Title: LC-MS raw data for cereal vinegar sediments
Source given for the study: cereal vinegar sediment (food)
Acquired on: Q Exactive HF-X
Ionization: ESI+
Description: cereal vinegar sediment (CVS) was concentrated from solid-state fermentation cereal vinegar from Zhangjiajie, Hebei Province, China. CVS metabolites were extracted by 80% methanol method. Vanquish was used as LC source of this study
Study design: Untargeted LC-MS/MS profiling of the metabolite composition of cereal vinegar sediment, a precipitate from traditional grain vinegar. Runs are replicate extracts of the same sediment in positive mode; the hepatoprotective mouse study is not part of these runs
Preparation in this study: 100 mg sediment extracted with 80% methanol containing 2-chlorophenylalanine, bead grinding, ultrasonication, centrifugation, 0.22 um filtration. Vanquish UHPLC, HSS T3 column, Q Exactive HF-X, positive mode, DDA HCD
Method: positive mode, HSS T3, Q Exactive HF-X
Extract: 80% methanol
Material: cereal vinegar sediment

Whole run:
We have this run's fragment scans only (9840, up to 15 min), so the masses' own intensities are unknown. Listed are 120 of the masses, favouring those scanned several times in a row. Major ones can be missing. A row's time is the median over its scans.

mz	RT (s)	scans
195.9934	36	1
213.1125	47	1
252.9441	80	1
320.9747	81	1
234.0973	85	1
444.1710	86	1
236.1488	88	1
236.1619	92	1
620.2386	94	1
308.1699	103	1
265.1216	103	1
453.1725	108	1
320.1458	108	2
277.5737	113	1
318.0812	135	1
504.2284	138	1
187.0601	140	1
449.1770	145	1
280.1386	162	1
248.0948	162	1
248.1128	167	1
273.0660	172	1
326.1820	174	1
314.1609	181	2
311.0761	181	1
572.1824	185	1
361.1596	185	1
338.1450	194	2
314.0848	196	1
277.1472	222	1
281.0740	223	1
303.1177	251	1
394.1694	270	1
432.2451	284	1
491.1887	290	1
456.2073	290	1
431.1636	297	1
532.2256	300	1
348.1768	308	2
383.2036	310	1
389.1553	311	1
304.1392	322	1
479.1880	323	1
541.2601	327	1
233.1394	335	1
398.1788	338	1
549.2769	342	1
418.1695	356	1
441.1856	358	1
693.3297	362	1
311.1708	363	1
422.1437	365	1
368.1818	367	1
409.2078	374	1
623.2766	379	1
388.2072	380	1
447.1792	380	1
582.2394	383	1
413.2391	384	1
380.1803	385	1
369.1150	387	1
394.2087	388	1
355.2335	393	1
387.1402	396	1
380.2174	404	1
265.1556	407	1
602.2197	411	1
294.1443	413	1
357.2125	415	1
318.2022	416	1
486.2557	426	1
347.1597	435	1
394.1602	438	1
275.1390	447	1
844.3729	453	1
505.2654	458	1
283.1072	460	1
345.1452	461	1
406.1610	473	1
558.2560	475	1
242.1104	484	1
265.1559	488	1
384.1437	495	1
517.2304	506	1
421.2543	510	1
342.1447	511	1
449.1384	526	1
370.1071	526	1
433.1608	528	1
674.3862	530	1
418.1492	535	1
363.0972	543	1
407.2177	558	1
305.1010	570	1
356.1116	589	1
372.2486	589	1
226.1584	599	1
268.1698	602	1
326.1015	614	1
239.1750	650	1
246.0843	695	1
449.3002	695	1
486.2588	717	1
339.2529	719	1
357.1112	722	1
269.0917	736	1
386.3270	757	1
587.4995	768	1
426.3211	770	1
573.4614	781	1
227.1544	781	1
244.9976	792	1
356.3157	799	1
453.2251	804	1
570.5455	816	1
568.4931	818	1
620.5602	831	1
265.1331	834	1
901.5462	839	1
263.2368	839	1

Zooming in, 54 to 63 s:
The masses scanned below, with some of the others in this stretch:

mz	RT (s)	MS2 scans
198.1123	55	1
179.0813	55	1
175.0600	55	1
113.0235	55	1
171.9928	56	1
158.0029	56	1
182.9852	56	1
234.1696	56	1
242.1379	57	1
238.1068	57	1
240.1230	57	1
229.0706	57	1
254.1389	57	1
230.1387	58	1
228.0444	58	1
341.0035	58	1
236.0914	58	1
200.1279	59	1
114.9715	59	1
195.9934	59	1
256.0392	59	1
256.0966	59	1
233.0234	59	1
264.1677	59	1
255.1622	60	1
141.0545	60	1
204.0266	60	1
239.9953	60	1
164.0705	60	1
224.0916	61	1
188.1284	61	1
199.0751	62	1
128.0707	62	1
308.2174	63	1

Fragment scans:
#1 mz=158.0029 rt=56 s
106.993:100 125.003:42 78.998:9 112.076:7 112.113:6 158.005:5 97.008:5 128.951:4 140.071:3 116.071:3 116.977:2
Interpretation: No confident formula. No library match.

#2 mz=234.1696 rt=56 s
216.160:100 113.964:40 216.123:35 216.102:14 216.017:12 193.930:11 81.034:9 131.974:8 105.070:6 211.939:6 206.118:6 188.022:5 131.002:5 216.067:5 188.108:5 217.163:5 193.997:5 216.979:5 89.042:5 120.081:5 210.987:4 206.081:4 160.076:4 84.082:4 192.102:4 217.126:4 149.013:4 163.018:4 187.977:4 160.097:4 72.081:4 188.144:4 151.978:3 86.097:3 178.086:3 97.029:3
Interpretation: Ion C11H24NO4+, likely [M+H]+ of C11H23NO4; structure open.

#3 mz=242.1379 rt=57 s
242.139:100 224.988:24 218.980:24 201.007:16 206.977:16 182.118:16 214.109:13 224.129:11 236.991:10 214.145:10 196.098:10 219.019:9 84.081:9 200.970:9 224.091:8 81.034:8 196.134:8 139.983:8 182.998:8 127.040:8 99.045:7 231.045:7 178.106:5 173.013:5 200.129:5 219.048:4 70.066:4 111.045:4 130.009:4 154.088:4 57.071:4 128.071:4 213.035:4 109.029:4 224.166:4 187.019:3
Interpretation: Precursor loses H2O to 224.129, CO to 214.145, C2H4 to 214.109, C2H4O2 to 182.118. By mass alone: 128.071 C6H10NO2+, 127.040 C6H7O3+, 109.029 C6H5O2+, 99.045 C5H7O2+, 84.081 C5H10N+, 81.034 C5H5O+, 70.066 C4H8N+, 57.071 C4H9+. No confident formula. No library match.

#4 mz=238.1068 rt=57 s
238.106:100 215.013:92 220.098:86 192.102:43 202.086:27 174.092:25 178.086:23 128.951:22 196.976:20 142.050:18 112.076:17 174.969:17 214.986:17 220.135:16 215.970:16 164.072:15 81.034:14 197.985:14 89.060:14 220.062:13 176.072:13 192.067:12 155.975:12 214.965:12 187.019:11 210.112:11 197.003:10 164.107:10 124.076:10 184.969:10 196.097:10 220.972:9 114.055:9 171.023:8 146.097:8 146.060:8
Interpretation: Precursor loses H2O to 220.098, 2 H2O to 202.086, CH2O2 to 192.102, CH2O2 + H2O to 174.092. By mass alone: 146.097 C10H12N+, 142.050 C6H8NO3+, 124.076 C7H10NO+, 112.076 C6H10NO+, 89.060 C4H9O2+, 81.034 C5H5O+. No confident formula. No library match.

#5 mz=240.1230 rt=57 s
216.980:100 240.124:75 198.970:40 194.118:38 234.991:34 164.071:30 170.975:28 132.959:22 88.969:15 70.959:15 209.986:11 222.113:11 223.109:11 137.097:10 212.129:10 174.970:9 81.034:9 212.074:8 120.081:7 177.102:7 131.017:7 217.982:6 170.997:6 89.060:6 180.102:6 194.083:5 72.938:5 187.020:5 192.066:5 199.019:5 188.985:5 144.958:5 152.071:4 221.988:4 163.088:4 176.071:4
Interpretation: Ion formula probably C12H18NO4+. This spectrum alone may not be enough to confirm it. Much of the strong signal is not assigned to this ion.

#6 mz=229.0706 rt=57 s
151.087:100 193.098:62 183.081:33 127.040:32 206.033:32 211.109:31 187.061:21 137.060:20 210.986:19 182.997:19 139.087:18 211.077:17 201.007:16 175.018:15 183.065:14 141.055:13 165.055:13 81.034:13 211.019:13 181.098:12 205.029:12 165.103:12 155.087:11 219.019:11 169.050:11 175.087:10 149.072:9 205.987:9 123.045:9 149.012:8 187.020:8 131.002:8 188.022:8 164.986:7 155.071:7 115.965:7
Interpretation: Ion formula probably C10H13O6+. Much of the strong signal is not assigned to this ion.

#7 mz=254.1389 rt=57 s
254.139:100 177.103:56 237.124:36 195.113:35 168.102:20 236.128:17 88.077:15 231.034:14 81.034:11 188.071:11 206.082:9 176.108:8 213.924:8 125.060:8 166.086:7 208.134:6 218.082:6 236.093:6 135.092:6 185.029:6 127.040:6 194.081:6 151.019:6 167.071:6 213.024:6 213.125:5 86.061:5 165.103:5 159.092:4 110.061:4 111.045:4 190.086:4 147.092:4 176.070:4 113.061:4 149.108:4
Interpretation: Precursor loses CH2O2 to 208.134. By mass alone: 149.108 C9H13N2+, 147.092 C9H11N2+, 135.092 C8H11N2+, 127.040 C6H7O3+, 125.060 C7H9O2+, 111.045 C6H7O2+, 110.061 C6H8NO+, 88.077 C4H10NO+, 86.061 C4H8NO+, 81.034 C5H5O+. No confident formula. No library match.

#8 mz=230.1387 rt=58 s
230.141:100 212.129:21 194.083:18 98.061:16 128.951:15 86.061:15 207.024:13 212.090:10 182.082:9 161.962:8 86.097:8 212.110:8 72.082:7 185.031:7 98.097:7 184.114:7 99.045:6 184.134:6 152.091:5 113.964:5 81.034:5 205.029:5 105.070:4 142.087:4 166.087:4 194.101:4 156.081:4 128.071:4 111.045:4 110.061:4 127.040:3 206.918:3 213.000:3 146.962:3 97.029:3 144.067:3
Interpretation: Ion formula C11H20NO4+; adduct and structure open.
Peak assignments: 72.082: C4H10N+; 81.034: C5H5O+; 86.061: C4H8NO+; 86.097: C5H12N+; 97.029: C5H5O2+; 98.061: C5H8NO+; 98.097: C6H12N+; 99.045: C5H7O2+; 105.070: C8H9+; 110.061: C6H8NO+; 111.045: C6H7O2+; 127.040: C6H7O3+; 128.071: C6H10NO2+; 142.087: C7H12NO2+ loss of C4H8O2; 144.067: C6H10NO3+ loss of C5H10O; 166.087: C9H12NO2+; 182.082: C9H12NO3+; 184.134: C10H18NO2+ loss of CH2O2; 212.129: C11H18NO3+ loss of H2O; 230.141: C11H20NO4+ precursor

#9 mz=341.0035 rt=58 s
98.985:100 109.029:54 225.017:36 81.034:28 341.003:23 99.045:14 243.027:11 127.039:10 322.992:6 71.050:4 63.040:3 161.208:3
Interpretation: Ion C6H15O12P2+, likely [M+H]+ of C6H14O12P2; structure open.
Peak assignments: 81.034: C5H5O+; 98.985: H4O4P+; 99.045: C5H7O2+; 109.029: C6H5O2+; 127.039: C6H7O3+; 243.027: C6H12O8P+ loss of H3PO4; 341.003: C6H15O12P2+ precursor
Possible structures for C6H14O12P2 [M+H]+ (probability): 1,6-di-O-phosphono-fructose, O=C(COP(=O)(O)O)C(O)C(O)C(O)COP(=O)(O)O 0.16; Fosfructose, O=P(O)(O)OCC1OC(O)(COP(=O)(O)O)C(O)C1O 0.14; 1D-Myo-inositol 1,3-bisphosphate, O=P(O)(O)OC1C(O)C(O)C(O)C(OP(=O)(O)O)C1O 0.09; Glucose-1,6-diphosphate, O=P(O)(O)OCC1OC(OP(=O)(O)O)C(O)C(O)C1O 0.07; O=P(O)(O)OCC1OC(O)C(OP(=O)(O)O)C(O)C1O (in silico) 0.04; other 0.50

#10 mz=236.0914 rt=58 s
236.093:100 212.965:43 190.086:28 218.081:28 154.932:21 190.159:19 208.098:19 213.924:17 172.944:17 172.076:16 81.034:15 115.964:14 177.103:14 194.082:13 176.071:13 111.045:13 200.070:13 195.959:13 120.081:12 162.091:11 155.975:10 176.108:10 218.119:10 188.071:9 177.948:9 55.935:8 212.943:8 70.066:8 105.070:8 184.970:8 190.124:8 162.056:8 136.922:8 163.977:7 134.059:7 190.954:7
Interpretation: Ion formula probably C12H14NO4+. This spectrum alone may not be enough to confirm it.

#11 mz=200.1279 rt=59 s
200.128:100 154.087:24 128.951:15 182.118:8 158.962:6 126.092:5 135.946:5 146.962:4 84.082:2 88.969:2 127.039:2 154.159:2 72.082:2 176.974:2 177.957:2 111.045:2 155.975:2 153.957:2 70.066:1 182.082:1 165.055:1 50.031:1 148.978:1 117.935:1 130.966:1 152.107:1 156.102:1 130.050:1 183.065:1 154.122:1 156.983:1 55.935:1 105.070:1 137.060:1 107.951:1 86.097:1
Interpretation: Ion formula C10H18NO3+; adduct and structure open.
Peak assignments: 70.066: C4H8N+; 72.082: C4H10N+; 84.082: C5H10N+; 111.045: C6H7O2+ loss of C4H11NO; 126.092: C7H12NO+ loss of C3H6O2; 127.039: C6H7O3+ loss of C4H11N; 130.050: C5H8NO3+ loss of C5H10; 152.107: C9H14NO+ loss of CH4O2; 154.087: C8H12NO2+ loss of C2H6O; 154.122: C9H16NO+ loss of CH2O2; 156.102: C8H14NO2+ loss of C2H4O; 182.118: C10H16NO2+ loss of H2O; 200.128: C10H18NO3+ precursor

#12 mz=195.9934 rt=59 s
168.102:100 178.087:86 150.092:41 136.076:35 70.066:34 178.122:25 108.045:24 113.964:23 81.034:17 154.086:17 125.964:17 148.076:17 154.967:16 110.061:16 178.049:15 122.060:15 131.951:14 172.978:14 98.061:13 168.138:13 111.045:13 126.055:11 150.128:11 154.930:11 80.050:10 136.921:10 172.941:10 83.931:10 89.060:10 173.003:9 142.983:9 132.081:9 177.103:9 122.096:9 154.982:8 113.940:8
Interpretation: Precursor loses C3H9N to 136.921. No confident formula. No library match.

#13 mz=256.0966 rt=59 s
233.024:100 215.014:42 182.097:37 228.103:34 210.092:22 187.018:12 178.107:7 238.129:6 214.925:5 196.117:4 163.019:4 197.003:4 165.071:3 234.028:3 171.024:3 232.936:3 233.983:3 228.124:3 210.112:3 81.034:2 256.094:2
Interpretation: Precursor loses CO to 228.103, CH2O2 to 210.092, C2H2O3 to 182.097. No confident formula. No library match.

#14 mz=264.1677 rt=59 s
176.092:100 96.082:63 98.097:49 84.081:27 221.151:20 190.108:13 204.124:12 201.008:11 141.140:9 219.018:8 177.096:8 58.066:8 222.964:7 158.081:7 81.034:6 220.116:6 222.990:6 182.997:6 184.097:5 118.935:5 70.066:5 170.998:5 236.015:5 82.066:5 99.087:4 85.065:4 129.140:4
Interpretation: By mass alone: 141.140 C8H17N2+, 98.097 C6H12N+, 96.082 C6H10N+, 84.081 C5H10N+, 81.034 C5H5O+. No confident formula. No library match.

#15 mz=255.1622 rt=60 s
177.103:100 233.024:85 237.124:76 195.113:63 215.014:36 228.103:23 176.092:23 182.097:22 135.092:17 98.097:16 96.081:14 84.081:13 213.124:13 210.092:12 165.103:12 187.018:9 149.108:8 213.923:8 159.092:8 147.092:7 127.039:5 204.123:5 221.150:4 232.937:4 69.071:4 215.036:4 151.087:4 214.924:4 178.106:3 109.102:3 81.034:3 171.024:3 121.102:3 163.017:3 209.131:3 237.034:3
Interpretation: By mass alone: 159.092 C10H11N2+, 149.108 C9H13N2+, 147.092 C9H11N2+, 135.092 C8H11N2+, 98.097 C6H12N+, 96.081 C6H10N+, 84.081 C5H10N+. No confident formula. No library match.

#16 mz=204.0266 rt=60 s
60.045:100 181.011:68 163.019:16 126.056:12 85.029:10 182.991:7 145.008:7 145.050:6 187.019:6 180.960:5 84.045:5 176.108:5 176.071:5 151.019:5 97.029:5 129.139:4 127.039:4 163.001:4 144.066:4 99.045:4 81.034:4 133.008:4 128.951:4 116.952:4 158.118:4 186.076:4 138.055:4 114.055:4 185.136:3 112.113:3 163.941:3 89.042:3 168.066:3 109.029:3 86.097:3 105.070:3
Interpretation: By mass alone: 85.029 C4H5O2+, 84.045 C4H6NO+. No confident formula. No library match.

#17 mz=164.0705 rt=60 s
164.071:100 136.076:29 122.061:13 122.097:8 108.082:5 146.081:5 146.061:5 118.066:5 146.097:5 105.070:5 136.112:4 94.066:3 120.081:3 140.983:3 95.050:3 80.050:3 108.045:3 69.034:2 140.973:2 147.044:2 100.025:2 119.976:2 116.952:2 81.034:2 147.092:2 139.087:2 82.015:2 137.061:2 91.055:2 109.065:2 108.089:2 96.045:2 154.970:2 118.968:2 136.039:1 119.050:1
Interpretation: Ion formula C9H10NO2+; adduct and structure open.
Peak assignments: 69.034: C4H5O+ loss of C5H5NO; 80.050: C5H6N+ loss of C4H4O2; 81.034: C5H5O+ loss of C4H5NO; 91.055: C7H7+ loss of C2H3NO2; 94.066: C6H8N+ loss of C3H2O2; 95.050: C6H7O+ loss of C3H3NO; 96.045: C5H6NO+ loss of C4H4O; 105.070: C8H9+ loss of CHNO2; 108.045: C6H6NO+ loss of C3H4O; 108.082: C7H10N+ loss of C2O2; 109.065: C7H9O+ loss of C2HNO; 118.066: C8H8N+ loss of CH2O2; 119.050: C8H7O+ loss of CH3NO; 120.081: C8H10N+ loss of CO2; 122.061: C7H8NO+ loss of C2H2O; 136.039: C7H6NO2+ loss of C2H4; 136.076: C8H10NO+ loss of CO; 137.061: C8H9O2+ loss of HCN; 146.061: C9H8NO+ loss of H2O; 147.044: C9H7O2+ loss of NH3; 164.071: C9H10NO2+ precursor

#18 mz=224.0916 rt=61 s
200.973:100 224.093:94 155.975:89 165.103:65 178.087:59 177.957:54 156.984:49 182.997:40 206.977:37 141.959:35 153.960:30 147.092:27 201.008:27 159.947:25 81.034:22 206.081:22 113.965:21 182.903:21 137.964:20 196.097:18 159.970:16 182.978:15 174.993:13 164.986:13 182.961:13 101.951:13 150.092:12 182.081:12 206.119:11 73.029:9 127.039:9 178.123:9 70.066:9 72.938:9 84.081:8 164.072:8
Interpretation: Ion formula probably C11H14NO4+. Much of the strong signal is not assigned to this ion.

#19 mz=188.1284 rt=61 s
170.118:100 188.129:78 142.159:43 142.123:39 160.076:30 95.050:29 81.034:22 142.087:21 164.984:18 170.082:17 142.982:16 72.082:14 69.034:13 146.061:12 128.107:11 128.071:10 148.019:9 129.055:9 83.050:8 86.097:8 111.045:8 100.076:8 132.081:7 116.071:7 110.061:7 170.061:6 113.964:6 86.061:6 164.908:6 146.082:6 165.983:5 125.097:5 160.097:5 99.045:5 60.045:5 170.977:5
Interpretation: Ion formula C9H18NO3+; adduct and structure open.
Peak assignments: 60.045: C2H6NO+; 69.034: C4H5O+; 72.082: C4H10N+; 81.034: C5H5O+; 83.050: C5H7O+; 86.061: C4H8NO+; 86.097: C5H12N+; 95.050: C6H7O+; 99.045: C5H7O2+ loss of C4H11NO; 100.076: C5H10NO+ loss of C4H8O2; 110.061: C6H8NO+; 111.045: C6H7O2+; 116.071: C5H10NO2+ loss of C4H8O; 125.097: C8H13O+ loss of CH5NO2; 128.071: C6H10NO2+ loss of C3H8O; 128.107: C7H14NO+ loss of C2H4O2; 129.055: C6H9O3+ loss of C3H9N; 142.087: C7H12NO2+ loss of C2H6O; 142.123: C8H16NO+ loss of CH2O2; 146.082: C6H12NO3+ loss of C3H6; 160.097: C7H14NO3+ loss of C2H4; 170.118: C9H16NO2+ loss of H2O; 188.129: C9H18NO3+ precursor

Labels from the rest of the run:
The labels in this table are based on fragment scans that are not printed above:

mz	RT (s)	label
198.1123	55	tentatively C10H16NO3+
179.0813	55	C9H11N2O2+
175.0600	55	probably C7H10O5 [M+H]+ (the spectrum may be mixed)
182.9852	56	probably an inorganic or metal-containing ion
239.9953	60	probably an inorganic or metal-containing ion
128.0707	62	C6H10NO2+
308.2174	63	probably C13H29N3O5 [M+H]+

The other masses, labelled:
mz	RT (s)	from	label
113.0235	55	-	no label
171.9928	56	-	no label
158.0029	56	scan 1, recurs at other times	no label (perhaps background, or a peak's tail)
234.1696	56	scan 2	probably C11H23NO4 [M+H]+
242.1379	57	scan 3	no label
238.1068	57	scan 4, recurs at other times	no label (perhaps background, or a peak's tail)
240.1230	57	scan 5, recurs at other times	tentatively C12H18NO4+ (the spectrum may be mixed) (perhaps background, or a peak's tail)
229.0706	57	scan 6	tentatively C10H13O6+ (the spectrum may be mixed)
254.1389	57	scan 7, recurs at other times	no label (perhaps background, or a peak's tail)
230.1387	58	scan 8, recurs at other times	C11H20NO4+ (perhaps background, or a peak's tail)
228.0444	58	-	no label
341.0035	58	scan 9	probably C6H14O12P2 [M+H]+
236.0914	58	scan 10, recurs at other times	tentatively C12H14NO4+ (perhaps background, or a peak's tail)
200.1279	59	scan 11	C10H18NO3+
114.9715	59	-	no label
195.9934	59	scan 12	no label
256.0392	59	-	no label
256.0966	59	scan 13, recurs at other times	no label (perhaps background, or a peak's tail)
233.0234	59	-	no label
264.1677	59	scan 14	no label
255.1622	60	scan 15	no label
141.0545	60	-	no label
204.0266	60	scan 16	no label
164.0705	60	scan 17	C9H10NO2+
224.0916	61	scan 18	tentatively C11H14NO4+ (the spectrum may be mixed)
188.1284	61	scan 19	C9H18NO3+
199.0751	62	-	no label